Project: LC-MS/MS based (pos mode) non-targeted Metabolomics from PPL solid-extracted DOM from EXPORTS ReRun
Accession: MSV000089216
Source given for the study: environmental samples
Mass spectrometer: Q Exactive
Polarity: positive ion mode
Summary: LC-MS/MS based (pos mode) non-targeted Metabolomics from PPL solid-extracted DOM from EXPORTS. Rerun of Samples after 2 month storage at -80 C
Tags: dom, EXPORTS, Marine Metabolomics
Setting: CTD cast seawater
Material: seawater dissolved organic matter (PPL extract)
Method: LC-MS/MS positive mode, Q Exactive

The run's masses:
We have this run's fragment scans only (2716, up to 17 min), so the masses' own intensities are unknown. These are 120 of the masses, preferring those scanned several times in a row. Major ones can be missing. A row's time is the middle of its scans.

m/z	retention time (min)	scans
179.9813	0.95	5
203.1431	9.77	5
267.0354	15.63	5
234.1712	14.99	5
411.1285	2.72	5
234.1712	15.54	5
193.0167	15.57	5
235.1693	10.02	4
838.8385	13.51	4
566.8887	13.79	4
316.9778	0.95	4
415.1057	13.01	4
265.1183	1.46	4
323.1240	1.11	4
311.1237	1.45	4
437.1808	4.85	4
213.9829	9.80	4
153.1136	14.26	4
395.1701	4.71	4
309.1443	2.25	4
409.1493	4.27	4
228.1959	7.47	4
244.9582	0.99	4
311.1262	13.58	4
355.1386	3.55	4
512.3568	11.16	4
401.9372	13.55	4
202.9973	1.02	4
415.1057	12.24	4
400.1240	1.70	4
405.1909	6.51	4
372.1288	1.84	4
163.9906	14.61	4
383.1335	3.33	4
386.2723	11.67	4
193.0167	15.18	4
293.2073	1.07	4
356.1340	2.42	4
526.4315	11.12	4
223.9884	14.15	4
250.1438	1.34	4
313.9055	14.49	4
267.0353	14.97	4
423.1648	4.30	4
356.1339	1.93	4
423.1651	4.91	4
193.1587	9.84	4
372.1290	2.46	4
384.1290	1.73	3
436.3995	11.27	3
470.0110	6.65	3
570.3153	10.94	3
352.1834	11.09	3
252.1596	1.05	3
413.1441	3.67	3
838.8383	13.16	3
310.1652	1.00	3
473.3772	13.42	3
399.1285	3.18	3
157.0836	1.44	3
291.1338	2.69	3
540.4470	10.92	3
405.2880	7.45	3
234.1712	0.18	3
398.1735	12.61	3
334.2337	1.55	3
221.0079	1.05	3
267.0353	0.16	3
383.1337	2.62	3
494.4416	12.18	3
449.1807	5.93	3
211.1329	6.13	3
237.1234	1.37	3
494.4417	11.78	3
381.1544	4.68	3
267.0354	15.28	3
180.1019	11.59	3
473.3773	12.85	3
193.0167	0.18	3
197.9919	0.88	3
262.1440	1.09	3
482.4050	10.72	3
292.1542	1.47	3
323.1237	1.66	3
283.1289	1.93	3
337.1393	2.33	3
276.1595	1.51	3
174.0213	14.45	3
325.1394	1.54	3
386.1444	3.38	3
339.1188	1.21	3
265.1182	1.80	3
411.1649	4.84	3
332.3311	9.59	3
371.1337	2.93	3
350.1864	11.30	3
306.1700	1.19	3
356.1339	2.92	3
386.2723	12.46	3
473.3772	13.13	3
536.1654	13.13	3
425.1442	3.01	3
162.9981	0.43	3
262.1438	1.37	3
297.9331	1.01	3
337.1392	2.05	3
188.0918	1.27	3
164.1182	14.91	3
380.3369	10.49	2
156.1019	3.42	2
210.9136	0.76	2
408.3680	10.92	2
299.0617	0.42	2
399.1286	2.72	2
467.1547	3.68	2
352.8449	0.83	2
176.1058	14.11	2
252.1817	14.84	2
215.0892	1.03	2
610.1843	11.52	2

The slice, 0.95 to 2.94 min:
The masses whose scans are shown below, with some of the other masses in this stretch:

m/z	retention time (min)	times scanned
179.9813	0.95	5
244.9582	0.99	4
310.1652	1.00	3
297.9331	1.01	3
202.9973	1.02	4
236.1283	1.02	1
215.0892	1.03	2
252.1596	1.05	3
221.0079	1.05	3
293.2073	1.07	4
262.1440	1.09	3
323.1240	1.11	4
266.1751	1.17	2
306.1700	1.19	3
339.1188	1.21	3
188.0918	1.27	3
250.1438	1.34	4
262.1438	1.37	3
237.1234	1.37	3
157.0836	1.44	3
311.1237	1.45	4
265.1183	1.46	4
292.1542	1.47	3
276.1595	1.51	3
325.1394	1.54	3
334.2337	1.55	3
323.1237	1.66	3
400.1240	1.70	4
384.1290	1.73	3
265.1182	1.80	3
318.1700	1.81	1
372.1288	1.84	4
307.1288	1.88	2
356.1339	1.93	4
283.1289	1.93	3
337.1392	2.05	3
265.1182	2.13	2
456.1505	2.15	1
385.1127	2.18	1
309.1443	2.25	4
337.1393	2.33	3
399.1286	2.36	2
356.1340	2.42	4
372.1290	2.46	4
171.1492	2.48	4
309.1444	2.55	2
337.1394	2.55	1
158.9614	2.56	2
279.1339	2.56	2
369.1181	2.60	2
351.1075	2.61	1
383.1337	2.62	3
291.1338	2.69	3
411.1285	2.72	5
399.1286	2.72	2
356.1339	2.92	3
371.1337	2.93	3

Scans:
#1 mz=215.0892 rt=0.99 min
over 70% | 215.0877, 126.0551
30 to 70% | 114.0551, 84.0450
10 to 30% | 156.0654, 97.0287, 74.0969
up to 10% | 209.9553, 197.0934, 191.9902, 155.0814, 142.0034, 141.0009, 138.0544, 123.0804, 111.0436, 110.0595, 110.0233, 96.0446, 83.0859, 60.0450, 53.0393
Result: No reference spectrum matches. No confident formula. Low-mass fragments fit 96.0446 C5H6NO+, 84.0450 C4H6NO+, 83.0859 C6H11+, 60.0450 C2H6NO+. Commonly read as 84.0450 (glutamate or glutamine fragment), though other structures fit.

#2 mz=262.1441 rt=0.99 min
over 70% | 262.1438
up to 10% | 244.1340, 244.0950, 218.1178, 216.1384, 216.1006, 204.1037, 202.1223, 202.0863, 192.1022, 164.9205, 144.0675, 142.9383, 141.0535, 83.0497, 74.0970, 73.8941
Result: Ion formula probably C15H20NO3+.

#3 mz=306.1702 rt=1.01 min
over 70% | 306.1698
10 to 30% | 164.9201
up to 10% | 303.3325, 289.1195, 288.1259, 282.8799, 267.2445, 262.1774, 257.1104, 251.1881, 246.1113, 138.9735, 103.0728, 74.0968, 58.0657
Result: Ion formula probably C17H24NO4+. A better scan would help confirm this.

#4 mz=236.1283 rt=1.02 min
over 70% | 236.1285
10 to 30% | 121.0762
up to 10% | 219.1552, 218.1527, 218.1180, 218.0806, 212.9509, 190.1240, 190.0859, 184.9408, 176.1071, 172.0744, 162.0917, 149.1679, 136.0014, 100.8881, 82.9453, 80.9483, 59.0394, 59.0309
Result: Ion formula C13H18NO3+; adduct and structure open. A better scan would help confirm this.

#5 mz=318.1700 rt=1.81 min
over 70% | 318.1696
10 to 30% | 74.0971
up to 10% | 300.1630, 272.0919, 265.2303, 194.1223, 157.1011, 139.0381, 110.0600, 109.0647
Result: Ion formula probably C18H24NO4+. (p = 0.87).
Annotated peaks: m/z 318.1696 C18H24NO4+ precursor | m/z 157.1011 C12H13+ (loss of C6H11NO4) | m/z 110.0600 C6H8NO+ | m/z 109.0647 C7H9O+ | m/z 74.0971 C4H12N+

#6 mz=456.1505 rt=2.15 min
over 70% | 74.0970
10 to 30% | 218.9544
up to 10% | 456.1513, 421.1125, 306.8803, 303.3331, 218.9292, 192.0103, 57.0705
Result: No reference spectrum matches. No confident formula. Low-mass fragments fit 74.0970 C4H12N+, 57.0705 C4H9+.

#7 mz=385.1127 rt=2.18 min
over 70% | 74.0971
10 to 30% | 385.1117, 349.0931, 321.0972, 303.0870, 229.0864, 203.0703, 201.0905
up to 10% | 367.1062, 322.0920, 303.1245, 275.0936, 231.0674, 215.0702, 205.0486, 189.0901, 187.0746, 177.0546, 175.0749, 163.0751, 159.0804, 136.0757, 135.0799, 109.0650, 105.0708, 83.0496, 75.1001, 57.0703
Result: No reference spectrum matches. No confident formula. Mass differences fit 2 H2O to 349.0931, CH2O2 + H2O to 321.0972. Low-mass fragments fit 136.0757 C8H10NO+, 109.0650 C7H9O+, 83.0496 C5H7O+, 74.0971 C4H12N+, 57.0703 C4H9+.

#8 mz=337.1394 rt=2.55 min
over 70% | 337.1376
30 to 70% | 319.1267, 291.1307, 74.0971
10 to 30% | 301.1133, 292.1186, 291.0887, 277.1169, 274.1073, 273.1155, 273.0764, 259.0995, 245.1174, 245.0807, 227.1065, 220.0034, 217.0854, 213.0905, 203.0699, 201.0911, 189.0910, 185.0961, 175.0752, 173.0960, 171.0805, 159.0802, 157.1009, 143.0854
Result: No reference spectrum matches. No confident formula. Mass differences fit CH3NO to 292.1186. Low-mass fragments fit 171.0805 C12H11O+, 74.0971 C4H12N+.

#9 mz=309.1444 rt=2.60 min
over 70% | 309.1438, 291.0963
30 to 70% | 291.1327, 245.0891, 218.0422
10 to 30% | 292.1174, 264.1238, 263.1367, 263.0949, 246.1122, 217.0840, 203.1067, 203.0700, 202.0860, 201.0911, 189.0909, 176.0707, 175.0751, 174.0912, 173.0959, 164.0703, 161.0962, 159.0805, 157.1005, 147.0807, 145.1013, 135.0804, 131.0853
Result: Ion formula C15H21N2O5+; adduct and structure open. A better scan would help confirm this. (p = 0.95).
Annotated peaks: m/z 309.1438 C15H21N2O5+ precursor | m/z 264.1238 C14H18NO4+ (loss of CH3NO) | m/z 203.1067 C13H15O2+ (loss of C2H6N2O3) | m/z 203.0700 C12H11O3+ (loss of C3H10N2O2) | m/z 202.0860 C12H12NO2+ (loss of C3H9NO3) | m/z 201.0911 C13H13O2+ (loss of C2H8N2O3) | m/z 189.0909 C12H13O2+ (loss of C3H8N2O3) | m/z 176.0707 C10H10NO2+ (loss of C5H11NO3) | m/z 175.0751 C11H11O2+ (loss of C4H10N2O3) | m/z 174.0912 C11H12NO+ (loss of C4H9NO4) | m/z 173.0959 C12H13O+ (loss of C3H8N2O4) | m/z 164.0703 C9H10NO2+ (loss of C6H11NO3) | m/z 161.0962 C11H13O+ (loss of C4H8N2O4) | m/z 159.0805 C11H11O+ (loss of C4H10N2O4) | m/z 147.0807 C10H11O+ (loss of C5H10N2O4) | m/z 145.1013 C11H13+ (loss of C4H8N2O5) | m/z 135.0804 C9H11O+ (loss of C6H10N2O4) | m/z 131.0853 C10H11+ (loss of C5H10N2O5)

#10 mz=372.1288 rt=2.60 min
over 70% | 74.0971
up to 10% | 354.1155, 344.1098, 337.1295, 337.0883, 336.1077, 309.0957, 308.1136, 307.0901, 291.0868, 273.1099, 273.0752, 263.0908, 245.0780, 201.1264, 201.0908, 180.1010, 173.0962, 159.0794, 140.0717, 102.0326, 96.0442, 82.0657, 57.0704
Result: Ion formula probably C16H22NO9+. A better scan would help confirm this. (p = 0.73).
Annotated peaks: m/z 291.0868 C15H15O6+ | m/z 57.0704 C4H9+

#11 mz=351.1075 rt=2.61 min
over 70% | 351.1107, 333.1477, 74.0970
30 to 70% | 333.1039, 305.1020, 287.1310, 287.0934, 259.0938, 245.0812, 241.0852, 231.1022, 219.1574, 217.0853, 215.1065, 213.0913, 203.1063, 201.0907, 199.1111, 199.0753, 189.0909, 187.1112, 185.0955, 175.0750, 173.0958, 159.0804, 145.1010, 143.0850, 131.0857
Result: Ion C17H19O8+, likely [M+H]+ of C17H18O8; structure open.

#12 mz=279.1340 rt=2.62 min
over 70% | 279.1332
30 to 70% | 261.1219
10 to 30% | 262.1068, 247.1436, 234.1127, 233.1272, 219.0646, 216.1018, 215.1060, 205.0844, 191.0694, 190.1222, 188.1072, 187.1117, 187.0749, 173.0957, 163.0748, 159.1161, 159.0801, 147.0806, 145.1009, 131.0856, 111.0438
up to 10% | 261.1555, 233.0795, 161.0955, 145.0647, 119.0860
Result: Ion formula probably C14H19N2O4+. A better scan would help confirm this.

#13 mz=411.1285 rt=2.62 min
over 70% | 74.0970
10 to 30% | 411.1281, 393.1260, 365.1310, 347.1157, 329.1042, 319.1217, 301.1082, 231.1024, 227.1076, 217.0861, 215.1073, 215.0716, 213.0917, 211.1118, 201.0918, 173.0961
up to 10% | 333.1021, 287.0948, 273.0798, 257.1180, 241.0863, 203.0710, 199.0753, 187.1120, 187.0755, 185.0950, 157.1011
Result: Ion formula C19H23O10+; adduct and structure open. A better scan would help confirm this.

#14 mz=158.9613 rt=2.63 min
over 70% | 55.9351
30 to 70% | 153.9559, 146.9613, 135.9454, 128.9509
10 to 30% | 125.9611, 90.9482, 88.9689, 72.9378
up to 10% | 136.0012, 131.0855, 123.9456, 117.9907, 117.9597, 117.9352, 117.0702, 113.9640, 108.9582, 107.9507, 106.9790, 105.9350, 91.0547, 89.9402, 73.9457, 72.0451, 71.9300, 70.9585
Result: Likely salt cluster ion. (p = 0.80)

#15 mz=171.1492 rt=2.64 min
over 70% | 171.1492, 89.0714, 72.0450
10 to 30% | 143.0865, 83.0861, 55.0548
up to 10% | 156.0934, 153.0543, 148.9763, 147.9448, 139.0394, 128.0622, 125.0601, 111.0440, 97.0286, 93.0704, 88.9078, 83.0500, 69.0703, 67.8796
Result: [M+H]+ of C9H18N2O; best candidate, uncertain: 3-Cyclohexyl-1,1-dimethylurea, CN(C)C(=O)NC1CCCCC1. (p = 0.54).
Chance of each structure for C9H18N2O [M+H]+: 3-Cyclohexyl-1,1-dimethylurea, CN(C)C(=O)NC1CCCCC1, p=54% | other, p=46%
Annotated peaks: m/z 171.1492 C9H19N2O+ precursor | m/z 89.0714 C3H9N2O+ (loss of C6H10) | m/z 83.0861 C6H11+ (loss of C3H8N2O) | m/z 72.0450 C3H6NO+ (loss of C6H13N) | m/z 55.0548 C4H7+ (loss of C5H12N2O)

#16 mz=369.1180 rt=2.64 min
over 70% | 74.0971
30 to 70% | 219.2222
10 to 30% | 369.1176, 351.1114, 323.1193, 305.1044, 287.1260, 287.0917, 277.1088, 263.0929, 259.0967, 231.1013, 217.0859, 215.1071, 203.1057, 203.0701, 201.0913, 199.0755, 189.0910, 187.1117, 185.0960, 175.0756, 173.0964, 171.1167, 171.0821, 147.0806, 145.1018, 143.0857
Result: Ion C17H21O9+, likely [M+H]+ of C17H20O9; structure open. (p = 0.85).
Annotated peaks: m/z 369.1176 C17H21O9+ precursor | m/z 287.0917 C16H15O5+ | m/z 277.1088 C15H17O5+ (loss of C2H4O4) | m/z 263.0929 C14H15O5+ (loss of C3H6O4) | m/z 259.0967 C15H15O4+ (loss of C2H6O5) | m/z 217.0859 C13H13O3+ (loss of C4H8O6) | m/z 215.1071 C14H15O2+ (loss of C3H6O7) | m/z 203.0701 C12H11O3+ (loss of C5H10O6) | m/z 201.0913 C13H13O2+ (loss of C4H8O7) | m/z 199.0755 C13H11O2+ (loss of C4H10O7) | m/z 189.0910 C12H13O2+ (loss of C5H8O7) | m/z 187.1117 C13H15O+ (loss of C4H6O8) | m/z 185.0960 C13H13O+ (loss of C4H8O8) | m/z 175.0756 C11H11O2+ (loss of C6H10O7) | m/z 173.0964 C12H13O+ (loss of C5H8O8) | m/z 171.1167 C13H15+ (loss of C4H6O9) | m/z 147.0806 C10H11O+ | m/z 145.1018 C11H13+ | m/z 143.0857 C11H11+

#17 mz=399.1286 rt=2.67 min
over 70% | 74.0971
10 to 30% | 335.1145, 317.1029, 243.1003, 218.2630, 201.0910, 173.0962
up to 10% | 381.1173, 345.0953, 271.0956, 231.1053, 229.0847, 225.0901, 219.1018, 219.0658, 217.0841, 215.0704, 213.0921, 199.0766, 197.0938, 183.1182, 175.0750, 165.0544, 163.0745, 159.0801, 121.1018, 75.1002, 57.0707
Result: Ion formula probably C18H23O10+. A better scan would help confirm this. Some main peaks are unassigned, so the spectrum may be mixed.

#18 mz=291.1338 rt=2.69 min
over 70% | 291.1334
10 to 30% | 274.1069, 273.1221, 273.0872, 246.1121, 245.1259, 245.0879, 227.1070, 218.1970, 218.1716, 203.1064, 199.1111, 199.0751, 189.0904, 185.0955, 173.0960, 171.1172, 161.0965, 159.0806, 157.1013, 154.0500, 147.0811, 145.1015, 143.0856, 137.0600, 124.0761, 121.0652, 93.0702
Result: Ion formula probably C15H19N2O4+. (p = 0.84).
Annotated peaks: m/z 291.1334 C15H19N2O4+ precursor | m/z 203.1064 C13H15O2+ (loss of C2H4N2O2) | m/z 199.0751 C13H11O2+ (loss of C2H8N2O2) | m/z 173.0960 C12H13O+ (loss of C3H6N2O3) | m/z 171.1172 C13H15+ (loss of C2H4N2O4) | m/z 161.0965 C11H13O+ (loss of C4H6N2O3) | m/z 159.0806 C11H11O+ (loss of C4H8N2O3) | m/z 157.1013 C12H13+ (loss of C3H6N2O4) | m/z 154.0500 C7H8NO3+ (loss of C8H11NO) | m/z 147.0811 C10H11O+ (loss of C5H8N2O3) | m/z 145.1015 C11H13+ (loss of C4H6N2O4) | m/z 143.0856 C11H11+ (loss of C4H8N2O4) | m/z 137.0600 C8H9O2+ (loss of C7H10N2O2) | m/z 124.0761 C7H10NO+ (loss of C8H9NO3) | m/z 121.0652 C8H9O+ (loss of C7H10N2O3) | m/z 93.0702 C7H9+ (loss of C8H10N2O4)

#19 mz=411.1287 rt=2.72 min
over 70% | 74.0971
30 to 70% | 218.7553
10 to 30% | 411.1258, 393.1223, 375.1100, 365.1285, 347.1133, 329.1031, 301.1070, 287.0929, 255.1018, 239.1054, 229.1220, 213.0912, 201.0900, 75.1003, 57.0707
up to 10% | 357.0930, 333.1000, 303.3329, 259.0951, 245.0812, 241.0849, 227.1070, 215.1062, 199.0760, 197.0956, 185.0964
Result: Ion formula probably C19H23O10+.

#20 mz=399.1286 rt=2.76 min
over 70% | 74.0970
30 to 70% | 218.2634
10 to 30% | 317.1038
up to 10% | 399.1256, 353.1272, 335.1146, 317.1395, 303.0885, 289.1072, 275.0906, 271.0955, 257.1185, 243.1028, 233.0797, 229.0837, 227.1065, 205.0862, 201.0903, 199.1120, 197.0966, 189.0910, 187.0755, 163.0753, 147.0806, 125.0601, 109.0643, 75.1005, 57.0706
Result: Ion formula probably C18H23O10+. A better scan would help confirm this. Some main peaks are unassigned, so the spectrum may be mixed.

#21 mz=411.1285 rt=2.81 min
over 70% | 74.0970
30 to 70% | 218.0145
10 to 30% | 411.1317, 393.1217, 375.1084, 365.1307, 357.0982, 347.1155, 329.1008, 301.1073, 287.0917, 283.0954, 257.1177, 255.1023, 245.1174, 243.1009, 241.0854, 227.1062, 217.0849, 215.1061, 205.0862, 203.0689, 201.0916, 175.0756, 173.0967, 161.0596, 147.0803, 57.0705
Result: Ion formula C19H23O10+; adduct and structure open. A better scan would help confirm this.

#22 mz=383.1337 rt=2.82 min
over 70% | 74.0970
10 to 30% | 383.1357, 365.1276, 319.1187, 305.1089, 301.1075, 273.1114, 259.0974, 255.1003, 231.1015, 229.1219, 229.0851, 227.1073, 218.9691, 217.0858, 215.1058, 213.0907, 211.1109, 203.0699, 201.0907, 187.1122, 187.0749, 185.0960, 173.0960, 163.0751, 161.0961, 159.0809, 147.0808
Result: Ion C18H23O9+, likely [M+H]+ of C18H22O9; structure open.

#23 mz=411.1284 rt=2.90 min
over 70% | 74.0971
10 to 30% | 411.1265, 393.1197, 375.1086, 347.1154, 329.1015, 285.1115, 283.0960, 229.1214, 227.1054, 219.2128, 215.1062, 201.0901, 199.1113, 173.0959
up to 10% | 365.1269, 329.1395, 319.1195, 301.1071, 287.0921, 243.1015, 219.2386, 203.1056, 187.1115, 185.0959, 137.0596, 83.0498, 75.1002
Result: Ion formula C19H23O10+; adduct and structure open. A better scan would help confirm this.

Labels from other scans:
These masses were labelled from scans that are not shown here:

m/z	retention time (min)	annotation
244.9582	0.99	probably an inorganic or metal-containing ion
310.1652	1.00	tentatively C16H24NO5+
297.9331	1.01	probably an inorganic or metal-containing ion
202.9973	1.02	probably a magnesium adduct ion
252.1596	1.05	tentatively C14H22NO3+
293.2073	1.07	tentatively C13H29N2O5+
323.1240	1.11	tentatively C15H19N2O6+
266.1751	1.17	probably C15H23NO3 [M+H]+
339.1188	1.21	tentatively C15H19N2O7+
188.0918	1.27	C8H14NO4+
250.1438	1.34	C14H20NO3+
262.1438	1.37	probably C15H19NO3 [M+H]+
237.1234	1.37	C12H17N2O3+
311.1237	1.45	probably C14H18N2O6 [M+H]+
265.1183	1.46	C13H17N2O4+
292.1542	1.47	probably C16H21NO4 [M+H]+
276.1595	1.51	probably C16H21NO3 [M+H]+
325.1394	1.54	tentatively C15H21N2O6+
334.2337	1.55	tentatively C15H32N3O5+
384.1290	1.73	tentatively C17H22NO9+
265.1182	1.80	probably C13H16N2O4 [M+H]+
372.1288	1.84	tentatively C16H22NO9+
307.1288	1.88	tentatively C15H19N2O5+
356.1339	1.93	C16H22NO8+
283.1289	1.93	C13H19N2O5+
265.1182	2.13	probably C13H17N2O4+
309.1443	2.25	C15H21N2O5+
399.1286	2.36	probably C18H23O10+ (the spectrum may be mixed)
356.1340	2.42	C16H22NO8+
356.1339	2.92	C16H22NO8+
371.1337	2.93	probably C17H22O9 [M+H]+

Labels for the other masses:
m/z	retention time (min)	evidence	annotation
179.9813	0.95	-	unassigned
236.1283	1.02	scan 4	probably C13H18NO3+
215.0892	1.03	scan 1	unassigned
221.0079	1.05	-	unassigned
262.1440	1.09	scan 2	tentatively C15H20NO3+
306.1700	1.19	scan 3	tentatively C17H24NO4+
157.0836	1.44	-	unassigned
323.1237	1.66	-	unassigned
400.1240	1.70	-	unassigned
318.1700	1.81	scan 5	tentatively C18H24NO4+
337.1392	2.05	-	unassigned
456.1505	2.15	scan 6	unassigned
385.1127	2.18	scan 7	unassigned
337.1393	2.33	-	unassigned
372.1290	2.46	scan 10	tentatively C16H22NO9+
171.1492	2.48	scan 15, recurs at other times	tentatively 3-Cyclohexyl-1,1-dimethylurea, C9H18N2O [M+H]+ (perhaps background, or a peak's tail)
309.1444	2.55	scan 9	probably C15H21N2O5+
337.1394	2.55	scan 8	unassigned
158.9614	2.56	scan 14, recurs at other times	probably a salt cluster ion (perhaps background, or a peak's tail)
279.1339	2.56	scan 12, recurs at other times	tentatively C14H19N2O4+ (perhaps background, or a peak's tail)
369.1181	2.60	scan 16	probably C17H20O9 [M+H]+
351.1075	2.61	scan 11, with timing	probably [M+H-H2O]+ of the molecule that gives 369.1181 (C17H20O9)
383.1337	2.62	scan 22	probably C18H22O9 [M+H]+
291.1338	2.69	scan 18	tentatively C15H19N2O4+
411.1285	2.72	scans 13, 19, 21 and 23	probably C19H23O10+
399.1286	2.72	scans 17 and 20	tentatively C18H23O10+ (the spectrum may be mixed)

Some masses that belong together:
- At 2.60 min, 2 masses probably come from one molecule, C17H20O9: 369.1181 [M+H]+ and 351.1075 [M+H-H2O]+.